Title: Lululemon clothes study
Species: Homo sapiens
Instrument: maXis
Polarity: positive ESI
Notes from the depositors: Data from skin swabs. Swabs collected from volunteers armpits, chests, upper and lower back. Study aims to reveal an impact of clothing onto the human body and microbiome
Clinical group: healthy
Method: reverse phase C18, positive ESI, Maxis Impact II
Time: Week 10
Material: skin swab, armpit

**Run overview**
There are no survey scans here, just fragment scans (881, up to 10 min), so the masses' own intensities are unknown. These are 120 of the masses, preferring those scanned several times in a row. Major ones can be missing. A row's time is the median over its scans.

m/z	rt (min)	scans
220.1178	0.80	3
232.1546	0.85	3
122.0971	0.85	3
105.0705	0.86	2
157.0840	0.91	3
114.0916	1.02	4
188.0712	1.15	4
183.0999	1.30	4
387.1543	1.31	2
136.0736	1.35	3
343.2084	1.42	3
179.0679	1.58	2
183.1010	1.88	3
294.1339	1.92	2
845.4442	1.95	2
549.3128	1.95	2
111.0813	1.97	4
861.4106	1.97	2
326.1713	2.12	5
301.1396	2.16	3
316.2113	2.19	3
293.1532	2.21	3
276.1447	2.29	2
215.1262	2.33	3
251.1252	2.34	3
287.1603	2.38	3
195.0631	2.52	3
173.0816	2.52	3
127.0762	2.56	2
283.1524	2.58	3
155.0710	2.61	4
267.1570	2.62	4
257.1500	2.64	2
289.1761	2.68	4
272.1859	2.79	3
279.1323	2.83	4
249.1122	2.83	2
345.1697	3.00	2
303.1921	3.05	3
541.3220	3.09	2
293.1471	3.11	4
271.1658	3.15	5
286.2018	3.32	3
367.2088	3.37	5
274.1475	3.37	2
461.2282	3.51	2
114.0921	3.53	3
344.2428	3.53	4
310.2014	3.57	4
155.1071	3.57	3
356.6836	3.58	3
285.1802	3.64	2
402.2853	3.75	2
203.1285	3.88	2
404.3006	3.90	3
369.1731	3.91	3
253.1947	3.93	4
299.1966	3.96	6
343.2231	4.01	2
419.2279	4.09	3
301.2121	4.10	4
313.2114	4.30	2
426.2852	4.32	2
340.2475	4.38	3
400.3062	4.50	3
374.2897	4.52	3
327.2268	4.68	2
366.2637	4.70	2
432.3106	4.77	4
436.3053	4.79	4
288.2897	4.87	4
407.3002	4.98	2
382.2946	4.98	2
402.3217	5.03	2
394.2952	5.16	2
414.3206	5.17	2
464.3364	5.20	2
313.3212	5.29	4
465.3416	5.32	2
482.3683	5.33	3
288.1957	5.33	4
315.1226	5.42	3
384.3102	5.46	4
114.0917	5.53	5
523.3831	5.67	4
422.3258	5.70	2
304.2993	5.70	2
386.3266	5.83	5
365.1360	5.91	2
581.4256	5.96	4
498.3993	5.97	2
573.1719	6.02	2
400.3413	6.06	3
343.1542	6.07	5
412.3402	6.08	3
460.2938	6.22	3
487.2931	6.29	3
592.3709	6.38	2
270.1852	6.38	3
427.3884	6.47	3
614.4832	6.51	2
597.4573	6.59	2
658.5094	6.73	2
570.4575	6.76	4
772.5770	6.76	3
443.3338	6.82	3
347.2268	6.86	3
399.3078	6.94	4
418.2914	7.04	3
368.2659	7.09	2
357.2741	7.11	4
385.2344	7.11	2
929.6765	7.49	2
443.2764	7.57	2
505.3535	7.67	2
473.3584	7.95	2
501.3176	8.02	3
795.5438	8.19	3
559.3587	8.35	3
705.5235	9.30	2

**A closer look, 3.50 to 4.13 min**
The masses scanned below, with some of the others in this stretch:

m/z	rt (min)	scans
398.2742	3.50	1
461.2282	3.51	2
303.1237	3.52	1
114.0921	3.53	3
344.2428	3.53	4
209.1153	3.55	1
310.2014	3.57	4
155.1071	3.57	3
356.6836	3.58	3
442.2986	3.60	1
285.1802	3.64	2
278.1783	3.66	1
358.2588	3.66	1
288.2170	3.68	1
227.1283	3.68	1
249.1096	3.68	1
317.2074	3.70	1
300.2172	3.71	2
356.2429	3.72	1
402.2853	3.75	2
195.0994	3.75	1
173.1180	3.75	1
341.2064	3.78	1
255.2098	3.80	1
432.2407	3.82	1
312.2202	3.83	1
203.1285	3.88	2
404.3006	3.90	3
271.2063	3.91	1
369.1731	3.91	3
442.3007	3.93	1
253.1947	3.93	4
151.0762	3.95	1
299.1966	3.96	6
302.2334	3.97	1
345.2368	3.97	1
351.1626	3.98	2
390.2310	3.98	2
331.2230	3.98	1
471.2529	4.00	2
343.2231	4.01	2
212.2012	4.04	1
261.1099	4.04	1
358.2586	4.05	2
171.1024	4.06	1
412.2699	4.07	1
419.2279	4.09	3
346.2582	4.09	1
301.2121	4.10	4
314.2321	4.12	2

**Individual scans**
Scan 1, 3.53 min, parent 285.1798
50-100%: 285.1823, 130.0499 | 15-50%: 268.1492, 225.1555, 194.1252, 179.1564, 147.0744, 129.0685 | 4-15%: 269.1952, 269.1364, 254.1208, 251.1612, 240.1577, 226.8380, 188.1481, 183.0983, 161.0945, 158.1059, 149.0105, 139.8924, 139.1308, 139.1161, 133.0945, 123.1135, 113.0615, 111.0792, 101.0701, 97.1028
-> Ion C14H25N2O4+, likely [M+H]+ of C14H24N2O4; structure open. Likely class: Carboxylic acids and derivatives.
Fragment ions: 285.1823 = C14H25N2O4+ precursor; 240.1577 = C13H22NO3+ loss of CH3NO; 179.1564 = C11H19N2+; 161.0945 = C11H13O+; 130.0499 = C5H8NO3+; 129.0685 = C10H9+; 113.0615 = C6H9O2+; 111.0792 = C7H11O+; 101.0701 = C4H9N2O+; 97.1028 = C7H13+

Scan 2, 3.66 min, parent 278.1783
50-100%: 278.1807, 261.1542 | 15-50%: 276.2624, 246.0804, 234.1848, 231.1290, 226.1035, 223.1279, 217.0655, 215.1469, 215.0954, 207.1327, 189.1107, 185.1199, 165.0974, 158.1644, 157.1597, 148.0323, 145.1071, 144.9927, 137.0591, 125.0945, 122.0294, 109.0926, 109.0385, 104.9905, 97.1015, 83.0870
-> Mass differences fit NH3 to 261.1542. Fragments with one fitting formula: 97.1015 C7H13+, 83.0870 C6H11+. No confident formula. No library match.

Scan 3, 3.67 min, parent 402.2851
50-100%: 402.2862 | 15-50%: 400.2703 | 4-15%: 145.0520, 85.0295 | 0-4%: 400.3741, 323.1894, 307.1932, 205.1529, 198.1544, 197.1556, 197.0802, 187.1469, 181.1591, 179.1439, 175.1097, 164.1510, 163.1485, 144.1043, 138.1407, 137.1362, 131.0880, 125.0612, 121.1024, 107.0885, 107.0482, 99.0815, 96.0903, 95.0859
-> Fragments with one fitting formula: 121.1024 C9H13+, 85.0295 C4H5O2+. No confident formula. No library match.

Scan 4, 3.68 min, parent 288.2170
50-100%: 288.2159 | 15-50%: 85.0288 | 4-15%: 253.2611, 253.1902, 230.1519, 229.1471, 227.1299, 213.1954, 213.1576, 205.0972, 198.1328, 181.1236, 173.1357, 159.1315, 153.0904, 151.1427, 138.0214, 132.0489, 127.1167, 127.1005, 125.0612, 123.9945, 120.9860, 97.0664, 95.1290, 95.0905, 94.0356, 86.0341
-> Ion formula probably C15H30NO4+.

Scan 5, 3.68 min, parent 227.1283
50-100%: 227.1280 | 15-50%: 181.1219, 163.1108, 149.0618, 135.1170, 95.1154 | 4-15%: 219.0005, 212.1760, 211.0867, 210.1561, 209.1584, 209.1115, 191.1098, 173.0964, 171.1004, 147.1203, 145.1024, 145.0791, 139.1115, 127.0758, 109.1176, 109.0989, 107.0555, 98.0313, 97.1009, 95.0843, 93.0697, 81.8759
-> Ion formula probably C12H19O4+.

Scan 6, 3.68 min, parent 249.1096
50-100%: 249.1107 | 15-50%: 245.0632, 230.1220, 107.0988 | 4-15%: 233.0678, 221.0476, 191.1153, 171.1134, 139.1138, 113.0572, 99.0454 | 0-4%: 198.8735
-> Ion formula probably C12H18NaO4+. Another ion of the same compound would help confirm this.

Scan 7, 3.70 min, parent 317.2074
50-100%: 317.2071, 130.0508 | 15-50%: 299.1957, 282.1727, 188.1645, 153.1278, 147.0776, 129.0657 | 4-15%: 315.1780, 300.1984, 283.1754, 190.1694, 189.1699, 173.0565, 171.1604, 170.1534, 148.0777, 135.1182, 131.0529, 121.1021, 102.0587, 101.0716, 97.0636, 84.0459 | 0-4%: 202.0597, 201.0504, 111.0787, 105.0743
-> Ion C15H29N2O5+, likely [M+H]+ of C15H28N2O5; structure open.
Possible structures for C15H28N2O5 [M+H]+ (probability): 3-hydroxydecanoyl glutamine, CCCCCCCC(O)CC(=O)NC(CCC(N)=O)C(=O)O (in silico): 0.09; NC(=O)CCC(NC(=O)CCCCCCCCCO)C(=O)O (in silico): 0.04; something else: 0.87
Fragment ions: 317.2071 = C15H29N2O5+ precursor; 299.1957 = C15H27N2O4+ loss of H2O; 282.1727 = C15H24NO4+ loss of H2O + NH3; 188.1645 = C10H22NO2+; 173.0565 = C6H9N2O4+; 170.1534 = C10H20NO+; 153.1278 = C10H17O+; 148.0777 = C9H10NO+; 147.0776 = C5H11N2O3+; 135.1182 = C10H15+; 130.0508 = C5H8NO3+; 129.0657 = C5H9N2O2+; 121.1021 = C9H13+; 111.0787 = C7H11O+; 101.0716 = C4H9N2O+; 97.0636 = C6H9O+; 84.0459 = C4H6NO+

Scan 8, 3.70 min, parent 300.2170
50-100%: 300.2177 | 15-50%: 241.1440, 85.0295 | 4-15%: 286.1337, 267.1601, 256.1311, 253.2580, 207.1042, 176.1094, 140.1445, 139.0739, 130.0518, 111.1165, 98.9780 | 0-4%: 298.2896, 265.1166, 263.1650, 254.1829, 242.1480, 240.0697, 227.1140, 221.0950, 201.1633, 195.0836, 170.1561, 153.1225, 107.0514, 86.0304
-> Ion formula probably C16H30NO4+.

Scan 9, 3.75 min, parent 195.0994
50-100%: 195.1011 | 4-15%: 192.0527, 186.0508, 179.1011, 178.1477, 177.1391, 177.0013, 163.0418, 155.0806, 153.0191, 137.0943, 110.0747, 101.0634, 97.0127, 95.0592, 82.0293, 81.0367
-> Ion formula probably C9H16NaO3+. This scan alone may not settle the call.

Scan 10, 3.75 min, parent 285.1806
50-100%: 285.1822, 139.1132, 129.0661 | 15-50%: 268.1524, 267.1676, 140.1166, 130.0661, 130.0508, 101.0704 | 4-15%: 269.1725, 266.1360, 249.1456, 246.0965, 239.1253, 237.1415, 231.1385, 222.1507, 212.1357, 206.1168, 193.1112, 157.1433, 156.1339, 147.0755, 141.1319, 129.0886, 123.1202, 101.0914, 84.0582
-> Ion C14H25N2O4+, likely [M+H]+ of C14H24N2O4; structure open.
Fragment ions: 285.1822 = C14H25N2O4+ precursor; 268.1524 = C14H22NO4+ loss of NH3; 267.1676 = C14H23N2O3+ loss of H2O; 239.1253 = C13H19O4+ loss of CH6N2; 222.1507 = C13H20NO2+ loss of CH5NO2; 206.1168 = C12H16NO2+; 147.0755 = C5H11N2O3+; 139.1132 = C9H15O+; 130.0661 = C9H8N+; 130.0508 = C5H8NO3+; 129.0661 = C5H9N2O2+; 101.0704 = C4H9N2O+

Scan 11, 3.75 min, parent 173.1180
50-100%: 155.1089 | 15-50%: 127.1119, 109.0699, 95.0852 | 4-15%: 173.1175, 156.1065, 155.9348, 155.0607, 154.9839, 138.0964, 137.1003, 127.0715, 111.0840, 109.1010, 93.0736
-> Ion formula probably C9H17O3+. This scan alone may not settle the call.

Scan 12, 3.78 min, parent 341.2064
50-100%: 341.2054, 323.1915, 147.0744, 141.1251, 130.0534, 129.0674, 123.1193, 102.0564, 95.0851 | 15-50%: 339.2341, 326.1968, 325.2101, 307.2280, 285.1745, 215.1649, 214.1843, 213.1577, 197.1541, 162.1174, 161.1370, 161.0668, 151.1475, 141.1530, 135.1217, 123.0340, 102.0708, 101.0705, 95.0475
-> Ion formula probably C17H29N2O5+.
Fragment ions: 341.2054 = C17H29N2O5+ precursor; 215.1649 = C12H23O3+; 213.1577 = C11H21N2O2+; 197.1541 = C12H21O2+; 151.1475 = C11H19+; 129.0674 = C5H9N2O2+; 102.0564 = C4H8NO2+; 101.0705 = C4H9N2O+; 95.0851 = C7H11+; 95.0475 = C6H7O+

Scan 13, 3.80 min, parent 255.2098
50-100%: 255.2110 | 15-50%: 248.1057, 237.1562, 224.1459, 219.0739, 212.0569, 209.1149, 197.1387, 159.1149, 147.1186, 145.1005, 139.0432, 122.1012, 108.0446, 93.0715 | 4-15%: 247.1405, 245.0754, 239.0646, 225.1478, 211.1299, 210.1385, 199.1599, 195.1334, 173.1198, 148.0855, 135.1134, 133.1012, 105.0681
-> Ion formula probably C19H27+. Another ion of the same compound would help confirm this.

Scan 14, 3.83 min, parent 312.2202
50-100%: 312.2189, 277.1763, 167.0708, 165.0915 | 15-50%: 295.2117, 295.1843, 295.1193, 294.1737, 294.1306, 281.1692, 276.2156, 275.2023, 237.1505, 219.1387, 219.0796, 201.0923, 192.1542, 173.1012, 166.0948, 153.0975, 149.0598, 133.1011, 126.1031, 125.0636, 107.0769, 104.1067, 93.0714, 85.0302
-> Fragments with one fitting formula: 104.1067 C5H14NO+, 93.0714 C7H9+, 85.0302 C4H5O2+. Possible markers: 104.1067 (choline). No confident formula. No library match.

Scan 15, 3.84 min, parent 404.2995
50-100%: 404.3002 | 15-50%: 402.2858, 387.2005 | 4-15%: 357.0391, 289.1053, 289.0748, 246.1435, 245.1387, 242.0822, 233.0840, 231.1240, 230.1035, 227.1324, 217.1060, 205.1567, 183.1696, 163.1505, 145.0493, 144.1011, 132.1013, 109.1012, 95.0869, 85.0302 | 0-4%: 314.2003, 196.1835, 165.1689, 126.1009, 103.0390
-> Fragments with one fitting formula: 95.0869 C7H11+, 85.0302 C4H5O2+. No confident formula. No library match.

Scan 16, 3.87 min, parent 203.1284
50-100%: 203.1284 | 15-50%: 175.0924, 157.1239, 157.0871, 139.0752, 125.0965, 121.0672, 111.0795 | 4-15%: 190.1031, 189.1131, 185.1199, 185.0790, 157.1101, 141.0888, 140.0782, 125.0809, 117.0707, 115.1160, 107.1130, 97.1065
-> Ion formula probably C10H19O4+.

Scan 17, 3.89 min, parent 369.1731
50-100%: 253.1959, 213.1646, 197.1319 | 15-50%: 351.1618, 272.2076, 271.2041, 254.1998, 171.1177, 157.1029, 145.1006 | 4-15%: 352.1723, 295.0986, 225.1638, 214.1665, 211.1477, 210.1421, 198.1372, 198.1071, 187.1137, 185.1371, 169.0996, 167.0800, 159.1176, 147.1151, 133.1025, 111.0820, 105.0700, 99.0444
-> Tentative: dehydroepiandrosterone sulfate (C19H28O5S, [M+H]+), CC12CCC3C(CC=C4CC(OS(=O)(=O)O)CCC43C)C1CCC2=O, or a close isomer.
Fragment ions: 351.1618 = C19H27O4S+ loss of H2O; 295.0986 = C15H19O4S+ loss of C4H10O; 271.2041 = C19H27O+ loss of H2O4S; 253.1959 = C16H29S+; 225.1638 = C17H21+; 213.1646 = C16H21+; 211.1477 = C16H19+; 197.1319 = C15H17+; 185.1371 = C11H21S+; 171.1177 = C13H15+; 169.0996 = C13H13+; 159.1176 = C12H15+; 147.1151 = C11H15+; 145.1006 = C11H13+; 133.1025 = C10H13+; 105.0700 = C8H9+

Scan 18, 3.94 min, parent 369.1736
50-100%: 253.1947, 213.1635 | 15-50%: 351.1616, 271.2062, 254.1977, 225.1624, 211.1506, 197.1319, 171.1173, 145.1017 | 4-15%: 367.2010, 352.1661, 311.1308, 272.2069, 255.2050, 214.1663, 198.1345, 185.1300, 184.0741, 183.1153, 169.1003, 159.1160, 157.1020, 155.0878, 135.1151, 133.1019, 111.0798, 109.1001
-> Formula C19H28O5S, ion [M+H]+. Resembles dehydroepiandrosterone sulfate (C1CC(=O)C2(C)CCC3C(CC=C4CC(OS(=O)(=O)O)CCC43C)C12) but not peak for peak; possibly an isomer.
Fragment ions: 351.1616 = C19H27O4S+ loss of H2O; 311.1308 = C16H23O4S+ loss of C3H6O; 271.2062 = C19H27O+ loss of H2O4S; 225.1624 = C17H21+; 213.1635 = C16H21+; 197.1319 = C15H17+; 183.1153 = C14H15+; 171.1173 = C13H15+; 169.1003 = C13H13+; 159.1160 = C12H15+; 157.1020 = C12H13+; 155.0878 = C9H15S+; 145.1017 = C11H13+; 133.1019 = C10H13+; 109.1001 = C8H13+

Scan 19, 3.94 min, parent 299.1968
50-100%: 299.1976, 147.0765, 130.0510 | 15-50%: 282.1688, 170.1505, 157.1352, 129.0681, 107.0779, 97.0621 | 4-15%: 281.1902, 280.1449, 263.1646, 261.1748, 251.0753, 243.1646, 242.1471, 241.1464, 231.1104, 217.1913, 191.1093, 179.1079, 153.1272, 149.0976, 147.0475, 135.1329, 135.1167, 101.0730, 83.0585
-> Ion C15H27N2O4+, likely [M+H]+ of C15H26N2O4; structure open.
Fragment ions: 299.1976 = C15H27N2O4+ precursor; 282.1688 = C15H24NO4+ loss of NH3; 241.1464 = C13H21O4+ loss of C2H6N2; 217.1913 = C11H25N2O2+ loss of C4H2O2; 179.1079 = C11H15O2+; 157.1352 = C8H17N2O+; 153.1272 = C10H17O+; 149.0976 = C10H13O+; 147.0765 = C5H11N2O3+; 135.1167 = C10H15+; 130.0510 = C5H8NO3+; 129.0681 = C10H9+

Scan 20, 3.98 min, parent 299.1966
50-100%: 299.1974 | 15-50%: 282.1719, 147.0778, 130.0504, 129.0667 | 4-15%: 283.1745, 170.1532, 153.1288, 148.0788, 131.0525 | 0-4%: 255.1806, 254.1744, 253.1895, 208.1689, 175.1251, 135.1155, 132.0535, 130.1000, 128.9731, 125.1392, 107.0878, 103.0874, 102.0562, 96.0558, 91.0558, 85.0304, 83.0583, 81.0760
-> The ion is C15H27N2O4+.
Fragment ions: 299.1974 = C15H27N2O4+ precursor; 282.1719 = C15H24NO4+ loss of NH3; 254.1744 = C14H24NO3+ loss of CH3NO; 253.1895 = C14H25N2O2+ loss of CH2O2; 208.1689 = C13H22NO+ loss of C2H5NO3; 170.1532 = C10H20NO+; 153.1288 = C10H17O+; 147.0778 = C5H11N2O3+; 135.1155 = C10H15+; 130.0504 = C5H8NO3+; 129.0667 = C5H9N2O2+; 103.0874 = C4H11N2O+; 102.0562 = C4H8NO2+; 91.0558 = C7H7+

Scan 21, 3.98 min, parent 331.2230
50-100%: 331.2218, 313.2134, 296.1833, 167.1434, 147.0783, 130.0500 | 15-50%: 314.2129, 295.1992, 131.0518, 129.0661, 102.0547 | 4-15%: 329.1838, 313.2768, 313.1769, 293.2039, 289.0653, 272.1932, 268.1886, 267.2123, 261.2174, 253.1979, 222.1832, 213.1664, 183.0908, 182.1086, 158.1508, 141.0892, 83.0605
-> Ion C16H31N2O5+, likely [M+H]+ of C16H30N2O5; structure open.
Fragment ions: 331.2218 = C16H31N2O5+ precursor; 313.2134 = C16H29N2O4+ loss of H2O; 296.1833 = C16H26NO4+ loss of H2O + NH3; 295.1992 = C16H27N2O3+ loss of 2 H2O; 293.2039 = C13H29N2O5+ loss of C3H2; 268.1886 = C15H26NO3+ loss of CH5NO2; 261.2174 = C13H29N2O3+ loss of C3H2O2; 222.1832 = C14H24NO+; 167.1434 = C11H19O+; 147.0783 = C5H11N2O3+; 141.0892 = C8H13O2+; 130.0500 = C5H8NO3+; 129.0661 = C5H9N2O2+; 102.0547 = C4H8NO2+; 83.0605 = C4H7N2+

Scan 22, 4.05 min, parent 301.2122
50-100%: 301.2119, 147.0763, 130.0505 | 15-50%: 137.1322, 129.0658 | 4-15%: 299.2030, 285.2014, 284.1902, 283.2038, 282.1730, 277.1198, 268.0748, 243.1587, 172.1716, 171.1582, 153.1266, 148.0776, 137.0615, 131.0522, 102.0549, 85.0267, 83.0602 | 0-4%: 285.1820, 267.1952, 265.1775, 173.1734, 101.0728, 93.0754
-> Ion C15H29N2O4+, likely [M+H]+ of C15H28N2O4; structure open.
Fragment ions: 301.2119 = C15H29N2O4+ precursor; 283.2038 = C15H27N2O3+ loss of H2O; 243.1587 = C13H23O4+ loss of C2H6N2; 172.1716 = C10H22NO+; 153.1266 = C10H17O+; 147.0763 = C5H11N2O3+; 137.1322 = C10H17+; 137.0615 = C8H9O2+; 130.0505 = C5H8NO3+; 129.0658 = C5H9N2O2+; 102.0549 = C4H8NO2+; 101.0728 = C4H9N2O+; 85.0267 = C4H5O2+; 83.0602 = C4H7N2+

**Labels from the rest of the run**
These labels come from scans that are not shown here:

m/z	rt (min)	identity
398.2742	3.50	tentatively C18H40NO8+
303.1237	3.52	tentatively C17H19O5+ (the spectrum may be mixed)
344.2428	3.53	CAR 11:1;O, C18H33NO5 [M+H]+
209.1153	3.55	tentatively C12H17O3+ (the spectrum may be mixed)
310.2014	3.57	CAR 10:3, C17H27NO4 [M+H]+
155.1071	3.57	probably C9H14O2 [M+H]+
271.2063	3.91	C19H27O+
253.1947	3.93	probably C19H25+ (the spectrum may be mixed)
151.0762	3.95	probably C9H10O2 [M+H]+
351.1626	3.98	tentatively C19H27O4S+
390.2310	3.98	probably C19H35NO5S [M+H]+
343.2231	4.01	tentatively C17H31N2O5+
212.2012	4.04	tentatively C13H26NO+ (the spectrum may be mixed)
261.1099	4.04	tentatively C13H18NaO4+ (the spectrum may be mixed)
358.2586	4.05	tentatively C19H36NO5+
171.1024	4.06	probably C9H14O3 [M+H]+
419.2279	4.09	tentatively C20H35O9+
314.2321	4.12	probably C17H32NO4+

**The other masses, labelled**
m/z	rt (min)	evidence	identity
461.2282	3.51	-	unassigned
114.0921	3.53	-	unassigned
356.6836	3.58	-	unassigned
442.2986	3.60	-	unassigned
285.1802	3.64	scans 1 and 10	probably C14H24N2O4 [M+H]+
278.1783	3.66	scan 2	unassigned
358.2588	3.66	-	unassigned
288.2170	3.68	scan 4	tentatively C15H30NO4+
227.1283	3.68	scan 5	tentatively C12H19O4+
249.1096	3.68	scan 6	tentatively C12H18NaO4+
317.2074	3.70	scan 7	probably C15H28N2O5 [M+H]+
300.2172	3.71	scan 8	tentatively C16H30NO4+
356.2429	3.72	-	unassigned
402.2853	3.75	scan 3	unassigned
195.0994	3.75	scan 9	tentatively C9H16NaO3+
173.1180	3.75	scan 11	tentatively C9H17O3+
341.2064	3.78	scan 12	tentatively C17H29N2O5+
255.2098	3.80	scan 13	tentatively C19H27+
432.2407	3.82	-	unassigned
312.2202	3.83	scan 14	unassigned
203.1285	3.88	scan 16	tentatively C10H19O4+
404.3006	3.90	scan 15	unassigned
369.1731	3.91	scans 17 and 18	tentatively dehydroepiandrosterone sulfate or an isomer, C19H28O5S [M+H]+
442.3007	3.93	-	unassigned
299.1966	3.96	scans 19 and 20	probably C15H26N2O4 [M+H]+
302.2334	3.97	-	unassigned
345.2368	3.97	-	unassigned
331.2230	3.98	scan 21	probably C16H30N2O5 [M+H]+
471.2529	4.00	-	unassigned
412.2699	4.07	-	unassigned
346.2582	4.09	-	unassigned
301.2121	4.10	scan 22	probably C15H28N2O4 [M+H]+